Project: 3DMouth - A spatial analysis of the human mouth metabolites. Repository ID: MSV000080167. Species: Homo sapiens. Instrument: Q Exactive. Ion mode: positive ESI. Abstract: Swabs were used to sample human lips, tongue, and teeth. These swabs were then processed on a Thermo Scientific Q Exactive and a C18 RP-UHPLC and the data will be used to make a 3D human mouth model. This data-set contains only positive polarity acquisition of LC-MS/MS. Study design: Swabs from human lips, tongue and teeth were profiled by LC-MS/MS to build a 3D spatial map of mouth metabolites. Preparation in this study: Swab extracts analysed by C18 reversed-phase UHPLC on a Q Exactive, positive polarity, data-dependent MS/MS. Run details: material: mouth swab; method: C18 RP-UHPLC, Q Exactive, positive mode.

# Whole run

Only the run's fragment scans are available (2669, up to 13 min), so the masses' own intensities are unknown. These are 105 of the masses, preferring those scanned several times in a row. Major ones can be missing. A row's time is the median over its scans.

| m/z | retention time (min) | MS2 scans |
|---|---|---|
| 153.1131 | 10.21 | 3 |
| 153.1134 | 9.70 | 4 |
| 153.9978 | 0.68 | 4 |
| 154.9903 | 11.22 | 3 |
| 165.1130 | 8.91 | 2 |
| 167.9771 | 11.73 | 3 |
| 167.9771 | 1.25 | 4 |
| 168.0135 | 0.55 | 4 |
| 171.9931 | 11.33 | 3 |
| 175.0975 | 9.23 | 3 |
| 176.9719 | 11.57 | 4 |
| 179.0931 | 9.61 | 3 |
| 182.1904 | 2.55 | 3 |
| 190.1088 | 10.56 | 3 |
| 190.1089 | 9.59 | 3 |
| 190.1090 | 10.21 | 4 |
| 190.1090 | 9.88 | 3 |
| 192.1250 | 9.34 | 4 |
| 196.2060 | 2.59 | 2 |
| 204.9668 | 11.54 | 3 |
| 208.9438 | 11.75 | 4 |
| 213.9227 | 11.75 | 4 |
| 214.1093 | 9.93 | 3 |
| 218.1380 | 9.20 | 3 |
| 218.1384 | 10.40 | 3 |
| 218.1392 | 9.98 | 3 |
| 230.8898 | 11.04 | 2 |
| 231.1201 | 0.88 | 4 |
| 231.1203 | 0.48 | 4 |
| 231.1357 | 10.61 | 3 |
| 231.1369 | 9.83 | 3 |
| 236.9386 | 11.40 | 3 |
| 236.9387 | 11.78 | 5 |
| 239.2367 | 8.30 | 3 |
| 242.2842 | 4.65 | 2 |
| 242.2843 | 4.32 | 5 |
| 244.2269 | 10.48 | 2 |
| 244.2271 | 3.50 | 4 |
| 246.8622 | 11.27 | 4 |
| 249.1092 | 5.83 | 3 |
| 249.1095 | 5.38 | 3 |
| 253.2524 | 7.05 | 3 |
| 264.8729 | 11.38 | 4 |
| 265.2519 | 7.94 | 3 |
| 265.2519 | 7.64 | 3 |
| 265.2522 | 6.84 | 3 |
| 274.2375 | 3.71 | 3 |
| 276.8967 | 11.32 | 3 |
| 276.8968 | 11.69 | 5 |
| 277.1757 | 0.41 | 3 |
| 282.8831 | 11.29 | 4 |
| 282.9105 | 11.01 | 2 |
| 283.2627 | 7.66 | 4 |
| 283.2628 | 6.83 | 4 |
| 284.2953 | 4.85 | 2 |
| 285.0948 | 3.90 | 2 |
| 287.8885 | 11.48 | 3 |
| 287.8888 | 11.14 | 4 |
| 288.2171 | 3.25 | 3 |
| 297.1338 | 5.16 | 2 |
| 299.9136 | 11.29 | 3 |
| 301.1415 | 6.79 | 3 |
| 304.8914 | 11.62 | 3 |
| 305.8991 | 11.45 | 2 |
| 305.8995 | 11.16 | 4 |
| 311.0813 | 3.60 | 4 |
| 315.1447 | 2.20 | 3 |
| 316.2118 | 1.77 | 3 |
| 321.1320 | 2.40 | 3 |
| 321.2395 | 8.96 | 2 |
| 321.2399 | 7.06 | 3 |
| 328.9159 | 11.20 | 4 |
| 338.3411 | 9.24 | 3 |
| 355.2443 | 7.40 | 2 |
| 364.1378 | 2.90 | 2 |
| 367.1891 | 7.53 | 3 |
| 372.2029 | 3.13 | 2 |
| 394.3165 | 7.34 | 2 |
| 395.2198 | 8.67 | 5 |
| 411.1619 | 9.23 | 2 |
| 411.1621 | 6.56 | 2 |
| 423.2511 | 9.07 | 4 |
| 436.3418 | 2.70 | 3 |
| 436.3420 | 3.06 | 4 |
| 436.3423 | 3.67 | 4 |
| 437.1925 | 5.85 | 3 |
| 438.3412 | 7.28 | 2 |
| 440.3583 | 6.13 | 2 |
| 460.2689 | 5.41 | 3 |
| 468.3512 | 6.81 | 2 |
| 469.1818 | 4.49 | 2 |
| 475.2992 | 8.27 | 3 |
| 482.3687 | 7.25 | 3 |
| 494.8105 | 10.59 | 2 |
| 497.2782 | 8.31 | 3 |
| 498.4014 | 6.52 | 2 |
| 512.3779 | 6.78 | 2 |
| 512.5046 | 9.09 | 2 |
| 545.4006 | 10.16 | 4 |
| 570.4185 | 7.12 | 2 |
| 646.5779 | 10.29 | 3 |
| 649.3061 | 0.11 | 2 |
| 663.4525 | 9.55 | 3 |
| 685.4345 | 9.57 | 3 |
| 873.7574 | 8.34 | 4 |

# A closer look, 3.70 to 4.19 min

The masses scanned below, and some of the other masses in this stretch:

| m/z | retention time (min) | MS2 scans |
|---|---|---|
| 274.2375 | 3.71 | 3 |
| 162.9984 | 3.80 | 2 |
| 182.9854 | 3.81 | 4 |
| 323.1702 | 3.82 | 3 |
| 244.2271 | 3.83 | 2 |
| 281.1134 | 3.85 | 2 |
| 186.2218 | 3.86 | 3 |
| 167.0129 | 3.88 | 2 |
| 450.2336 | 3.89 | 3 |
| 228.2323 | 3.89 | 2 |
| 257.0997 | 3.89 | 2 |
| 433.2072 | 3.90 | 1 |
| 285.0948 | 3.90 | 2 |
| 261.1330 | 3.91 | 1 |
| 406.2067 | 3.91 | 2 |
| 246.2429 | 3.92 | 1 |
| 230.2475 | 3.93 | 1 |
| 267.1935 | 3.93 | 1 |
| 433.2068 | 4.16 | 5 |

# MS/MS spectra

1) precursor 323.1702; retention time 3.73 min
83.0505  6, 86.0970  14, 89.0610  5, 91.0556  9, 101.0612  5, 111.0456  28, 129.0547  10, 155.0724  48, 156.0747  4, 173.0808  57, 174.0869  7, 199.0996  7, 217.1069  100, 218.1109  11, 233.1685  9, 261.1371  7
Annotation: Small ions: 111.0456 C6H7O2+, 101.0612 C5H9O2+, 91.0556 C7H7+, 89.0610 C4H9O2+, 86.0970 C5H12N+, 83.0505 C5H7O+.

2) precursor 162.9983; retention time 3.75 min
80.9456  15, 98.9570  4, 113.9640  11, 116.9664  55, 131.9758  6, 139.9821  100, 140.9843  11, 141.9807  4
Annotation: Likely inorganic or metal-containing ion.

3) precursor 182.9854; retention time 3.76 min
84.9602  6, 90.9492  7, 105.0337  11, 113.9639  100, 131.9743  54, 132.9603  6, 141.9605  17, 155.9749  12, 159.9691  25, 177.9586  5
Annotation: Likely inorganic or metal-containing ion.

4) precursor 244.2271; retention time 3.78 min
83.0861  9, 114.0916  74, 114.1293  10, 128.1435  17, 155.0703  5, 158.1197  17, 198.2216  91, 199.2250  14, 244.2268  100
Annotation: Ion C14H30NO2+, likely [M+H]+ of C14H29NO2; structure open. Likely class: Carboxylic acids and derivatives. A better scan would help confirm this.
Peak assignments:
- 244.2268 C14H30NO2+ (precursor)
- 198.2216 C13H28N+ loss of CH2O2
- 158.1197 C8H16NO2+ loss of C6H14
- 128.1435 C8H18N+ loss of C6H12O2
- 114.1293 C7H16N+ loss of C7H14O2
- 114.0916 C6H12NO+ loss of C8H18O
- 83.0861 C6H11+ loss of C8H19NO2

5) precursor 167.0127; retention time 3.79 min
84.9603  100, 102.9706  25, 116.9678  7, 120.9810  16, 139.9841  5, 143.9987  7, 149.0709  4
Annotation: Likely inorganic or metal-containing ion.

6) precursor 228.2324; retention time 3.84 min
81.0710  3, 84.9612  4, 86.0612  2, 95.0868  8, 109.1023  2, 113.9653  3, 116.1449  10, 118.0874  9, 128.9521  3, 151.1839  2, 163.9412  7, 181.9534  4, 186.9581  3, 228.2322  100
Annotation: Ion formula probably C14H30NO+. A better scan would help confirm this.

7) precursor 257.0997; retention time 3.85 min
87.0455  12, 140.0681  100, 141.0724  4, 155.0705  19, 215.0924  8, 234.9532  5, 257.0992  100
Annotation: The ion is C10H18NaO6+. This ion alone may not settle the call.

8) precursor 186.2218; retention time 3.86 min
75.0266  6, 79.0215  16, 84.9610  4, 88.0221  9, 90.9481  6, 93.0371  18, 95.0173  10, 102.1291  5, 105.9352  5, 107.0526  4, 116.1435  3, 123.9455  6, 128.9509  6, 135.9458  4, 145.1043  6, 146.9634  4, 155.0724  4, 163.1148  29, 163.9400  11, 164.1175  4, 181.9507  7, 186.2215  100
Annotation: Ion formula probably C12H28N+. May be an in-source fragment.

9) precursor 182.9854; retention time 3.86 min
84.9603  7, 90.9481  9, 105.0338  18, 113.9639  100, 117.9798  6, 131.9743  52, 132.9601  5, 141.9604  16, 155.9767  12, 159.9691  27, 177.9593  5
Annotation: Likely inorganic or metal-containing ion.

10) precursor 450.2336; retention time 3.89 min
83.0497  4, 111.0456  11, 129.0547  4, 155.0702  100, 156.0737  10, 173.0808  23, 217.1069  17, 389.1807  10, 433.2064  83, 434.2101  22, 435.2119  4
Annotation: Likely 1,4,7,14,17,20-hexaoxacyclohexacosane-8,13,21,26-tetrone, O=C1CCCCC(=O)OCCOCCOC(=O)CCCCC(=O)OCCOCCO1 (C20H32O10, [M+NH4]+). Likely class: Carboxylic acids and derivatives.
Chance of each structure for C20H32O10 [M+NH4]+:
- 1,4,7,14,17,20-hexaoxacyclohexacosane-8,13,21,26-tetrone, O=C1CCCCC(=O)OCCOCCOC(=O)CCCCC(=O)OCCOCCO1, p=74%
- other, p=26%
Peak assignments:
- 433.2064 C20H33O10+ loss of NH3
- 389.1807 C18H29O9+ loss of C2H7NO
- 217.1069 C10H17O5+
- 173.0808 C8H13O4+
- 129.0547 C6H9O3+
- 111.0456 C6H7O2+
- 83.0497 C5H7O+

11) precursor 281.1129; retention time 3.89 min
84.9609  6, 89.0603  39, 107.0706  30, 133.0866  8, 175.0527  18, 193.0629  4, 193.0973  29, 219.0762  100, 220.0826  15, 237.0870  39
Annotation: Small ions: 107.0706 C4H11O3+, 89.0603 C4H9O2+. Often a marker: 89.0603 (polyethylene glycol unit); isomers are possible.

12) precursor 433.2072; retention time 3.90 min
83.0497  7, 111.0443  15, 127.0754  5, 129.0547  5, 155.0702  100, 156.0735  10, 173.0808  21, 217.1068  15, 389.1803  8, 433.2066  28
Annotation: [M+H]+ of C20H32O10; best candidate, uncertain: 1,4,7,14,17,20-hexaoxacyclohexacosane-8,13,21,26-tetrone, O=C1CCCCC(=O)OCCOCCOC(=O)CCCCC(=O)OCCOCCO1. Likely class: Carboxylic acids and derivatives.
Chance of each structure for C20H32O10 [M+H]+:
- 1,4,7,14,17,20-hexaoxacyclohexacosane-8,13,21,26-tetrone, O=C1CCCCC(=O)OCCOCCOC(=O)CCCCC(=O)OCCOCCO1, p=67%
- other, p=33%
Peak assignments:
- 433.2066 C20H33O10+ (precursor)
- 389.1803 C18H29O9+ loss of C2H4O
- 217.1068 C10H17O5+
- 173.0808 C8H13O4+
- 129.0547 C6H9O3+
- 127.0754 C7H11O2+
- 111.0443 C6H7O2+
- 83.0497 C5H7O+

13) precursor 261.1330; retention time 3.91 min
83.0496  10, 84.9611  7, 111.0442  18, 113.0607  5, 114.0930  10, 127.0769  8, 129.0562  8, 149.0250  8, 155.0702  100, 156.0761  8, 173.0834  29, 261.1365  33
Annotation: Likely magnesium adduct ion: MgC12H19N3O2+.

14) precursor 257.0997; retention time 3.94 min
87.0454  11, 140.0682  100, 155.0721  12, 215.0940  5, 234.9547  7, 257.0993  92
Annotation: The ion is C10H18NaO6+. This ion alone may not settle the call.

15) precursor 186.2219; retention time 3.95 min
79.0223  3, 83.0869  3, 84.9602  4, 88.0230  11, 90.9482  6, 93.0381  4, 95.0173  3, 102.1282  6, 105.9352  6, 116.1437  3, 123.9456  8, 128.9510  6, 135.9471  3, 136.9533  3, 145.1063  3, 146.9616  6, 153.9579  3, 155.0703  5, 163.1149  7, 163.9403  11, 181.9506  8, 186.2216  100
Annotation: Ion formula probably C12H28N+. May be an in-source fragment.

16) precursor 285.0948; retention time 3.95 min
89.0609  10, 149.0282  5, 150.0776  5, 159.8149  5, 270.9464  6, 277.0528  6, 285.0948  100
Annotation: The ion is C11H18NaO7+. This ion alone may not settle the call.

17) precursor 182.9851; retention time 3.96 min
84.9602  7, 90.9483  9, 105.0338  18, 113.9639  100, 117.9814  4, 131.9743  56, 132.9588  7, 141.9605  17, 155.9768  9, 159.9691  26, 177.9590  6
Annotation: Likely inorganic or metal-containing ion.

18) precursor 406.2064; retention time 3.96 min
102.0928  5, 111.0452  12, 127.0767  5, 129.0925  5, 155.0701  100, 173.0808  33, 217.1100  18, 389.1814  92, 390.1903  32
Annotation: Tentatively 1,4,7,14,17-pentaoxacyclotricosane-8,13,18,23-tetrone, O=C1CCCCC(=O)OCCOC(=O)CCCCC(=O)OCCOCCO1 or a related isomer (C18H28O9, [M+NH4]+). Likely class: Carboxylic acids and derivatives.
Chance of each structure for C18H28O9 [M+NH4]+:
- 1,4,7,14,17-pentaoxacyclotricosane-8,13,18,23-tetrone, O=C1CCCCC(=O)OCCOC(=O)CCCCC(=O)OCCOCCO1, p=38%
- other, p=62%
Peak assignments:
- 389.1814 C18H29O9+ loss of NH3
- 173.0808 C8H13O4+
- 129.0925 C7H13O2+
- 127.0767 C7H11O2+
- 111.0452 C6H7O2+

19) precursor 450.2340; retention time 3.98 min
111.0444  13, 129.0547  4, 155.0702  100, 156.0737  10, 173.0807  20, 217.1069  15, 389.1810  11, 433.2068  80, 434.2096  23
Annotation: Likely 1,4,7,14,17,20-hexaoxacyclohexacosane-8,13,21,26-tetrone, O=C1CCCCC(=O)OCCOCCOC(=O)CCCCC(=O)OCCOCCO1 (C20H32O10, [M+NH4]+). Likely class: Carboxylic acids and derivatives.
Chance of each structure for C20H32O10 [M+NH4]+:
- 1,4,7,14,17,20-hexaoxacyclohexacosane-8,13,21,26-tetrone, O=C1CCCCC(=O)OCCOCCOC(=O)CCCCC(=O)OCCOCCO1, p=74%
- other, p=26%
Peak assignments:
- 433.2068 C20H33O10+ loss of NH3
- 389.1810 C18H29O9+ loss of C2H7NO
- 217.1069 C10H17O5+
- 173.0807 C8H13O4+
- 129.0547 C6H9O3+
- 111.0444 C6H7O2+

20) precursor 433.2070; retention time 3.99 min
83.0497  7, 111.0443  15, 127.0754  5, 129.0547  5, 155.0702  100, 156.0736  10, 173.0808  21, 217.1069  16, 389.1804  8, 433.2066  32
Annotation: [M+H]+ of C20H32O10; best candidate, uncertain: 1,4,7,14,17,20-hexaoxacyclohexacosane-8,13,21,26-tetrone, O=C1CCCCC(=O)OCCOCCOC(=O)CCCCC(=O)OCCOCCO1. Likely class: Carboxylic acids and derivatives.
Chance of each structure for C20H32O10 [M+H]+:
- 1,4,7,14,17,20-hexaoxacyclohexacosane-8,13,21,26-tetrone, O=C1CCCCC(=O)OCCOCCOC(=O)CCCCC(=O)OCCOCCO1, p=67%
- other, p=33%
Peak assignments:
- 433.2066 C20H33O10+ (precursor)
- 389.1804 C18H29O9+ loss of C2H4O
- 217.1069 C10H17O5+
- 173.0808 C8H13O4+
- 129.0547 C6H9O3+
- 127.0754 C7H11O2+
- 111.0443 C6H7O2+
- 83.0497 C5H7O+

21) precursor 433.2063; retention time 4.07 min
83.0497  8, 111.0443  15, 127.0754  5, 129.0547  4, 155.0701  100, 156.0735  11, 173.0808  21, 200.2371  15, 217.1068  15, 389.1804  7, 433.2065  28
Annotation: [M+H]+ of C20H32O10; best candidate, uncertain: 1,4,7,14,17,20-hexaoxacyclohexacosane-8,13,21,26-tetrone, O=C1CCCCC(=O)OCCOCCOC(=O)CCCCC(=O)OCCOCCO1. Likely class: Carboxylic acids and derivatives.
Chance of each structure for C20H32O10 [M+H]+:
- 1,4,7,14,17,20-hexaoxacyclohexacosane-8,13,21,26-tetrone, O=C1CCCCC(=O)OCCOCCOC(=O)CCCCC(=O)OCCOCCO1, p=67%
- other, p=33%
Peak assignments:
- 433.2065 C20H33O10+ (precursor)
- 389.1804 C18H29O9+ loss of C2H4O
- 217.1068 C10H17O5+
- 173.0808 C8H13O4+
- 129.0547 C6H9O3+
- 127.0754 C7H11O2+
- 111.0443 C6H7O2+
- 83.0497 C5H7O+

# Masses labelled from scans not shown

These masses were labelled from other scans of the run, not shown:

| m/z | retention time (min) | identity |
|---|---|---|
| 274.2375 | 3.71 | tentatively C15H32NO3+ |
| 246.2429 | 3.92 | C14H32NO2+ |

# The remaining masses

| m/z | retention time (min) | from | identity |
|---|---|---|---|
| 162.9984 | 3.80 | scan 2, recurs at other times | probably an inorganic or metal-containing ion (perhaps background, or a peak's tail) |
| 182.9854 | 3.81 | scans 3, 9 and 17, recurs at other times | probably an inorganic or metal-containing ion (perhaps background, or a peak's tail) |
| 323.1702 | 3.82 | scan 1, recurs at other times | no label (perhaps background, or a peak's tail) |
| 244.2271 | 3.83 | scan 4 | probably C14H29NO2 [M+H]+ |
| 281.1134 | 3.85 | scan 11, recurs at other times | no label (perhaps background, or a peak's tail) |
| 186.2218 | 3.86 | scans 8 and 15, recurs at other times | tentatively C12H28N+ (perhaps background, or a peak's tail) |
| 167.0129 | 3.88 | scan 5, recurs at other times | probably an inorganic or metal-containing ion (perhaps background, or a peak's tail) |
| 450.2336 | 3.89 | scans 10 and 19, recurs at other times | likely 1,4,7,14,17,20-hexaoxacyclohexacosane-8,13,21,26-tetrone, C20H32O10 [M+NH4]+, usually a lab contaminant (perhaps background, or a peak's tail) |
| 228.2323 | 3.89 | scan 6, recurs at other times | tentatively C14H30NO+ (perhaps background, or a peak's tail) |
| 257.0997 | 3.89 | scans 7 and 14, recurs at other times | probably C10H18NaO6+ (perhaps background, or a peak's tail) |
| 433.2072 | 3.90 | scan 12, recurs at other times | tentatively 1,4,7,14,17,20-hexaoxacyclohexacosane-8,13,21,26-tetrone, C20H32O10 [M+H]+, usually a lab contaminant (perhaps background, or a peak's tail) |
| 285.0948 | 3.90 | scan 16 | probably C11H18NaO7+ |
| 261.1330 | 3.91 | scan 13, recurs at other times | probably a magnesium adduct ion (perhaps background, or a peak's tail) |
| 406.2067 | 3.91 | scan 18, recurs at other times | tentatively 1,4,7,14,17-pentaoxacyclotricosane-8,13,18,23-tetrone or an isomer, C18H28O9 [M+NH4]+, usually a lab contaminant (perhaps background, or a peak's tail) |
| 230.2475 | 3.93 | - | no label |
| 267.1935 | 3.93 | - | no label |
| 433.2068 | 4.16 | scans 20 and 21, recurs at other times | tentatively 1,4,7,14,17,20-hexaoxacyclohexacosane-8,13,21,26-tetrone, C20H32O10 [M+H]+, usually a lab contaminant (perhaps background, or a peak's tail) |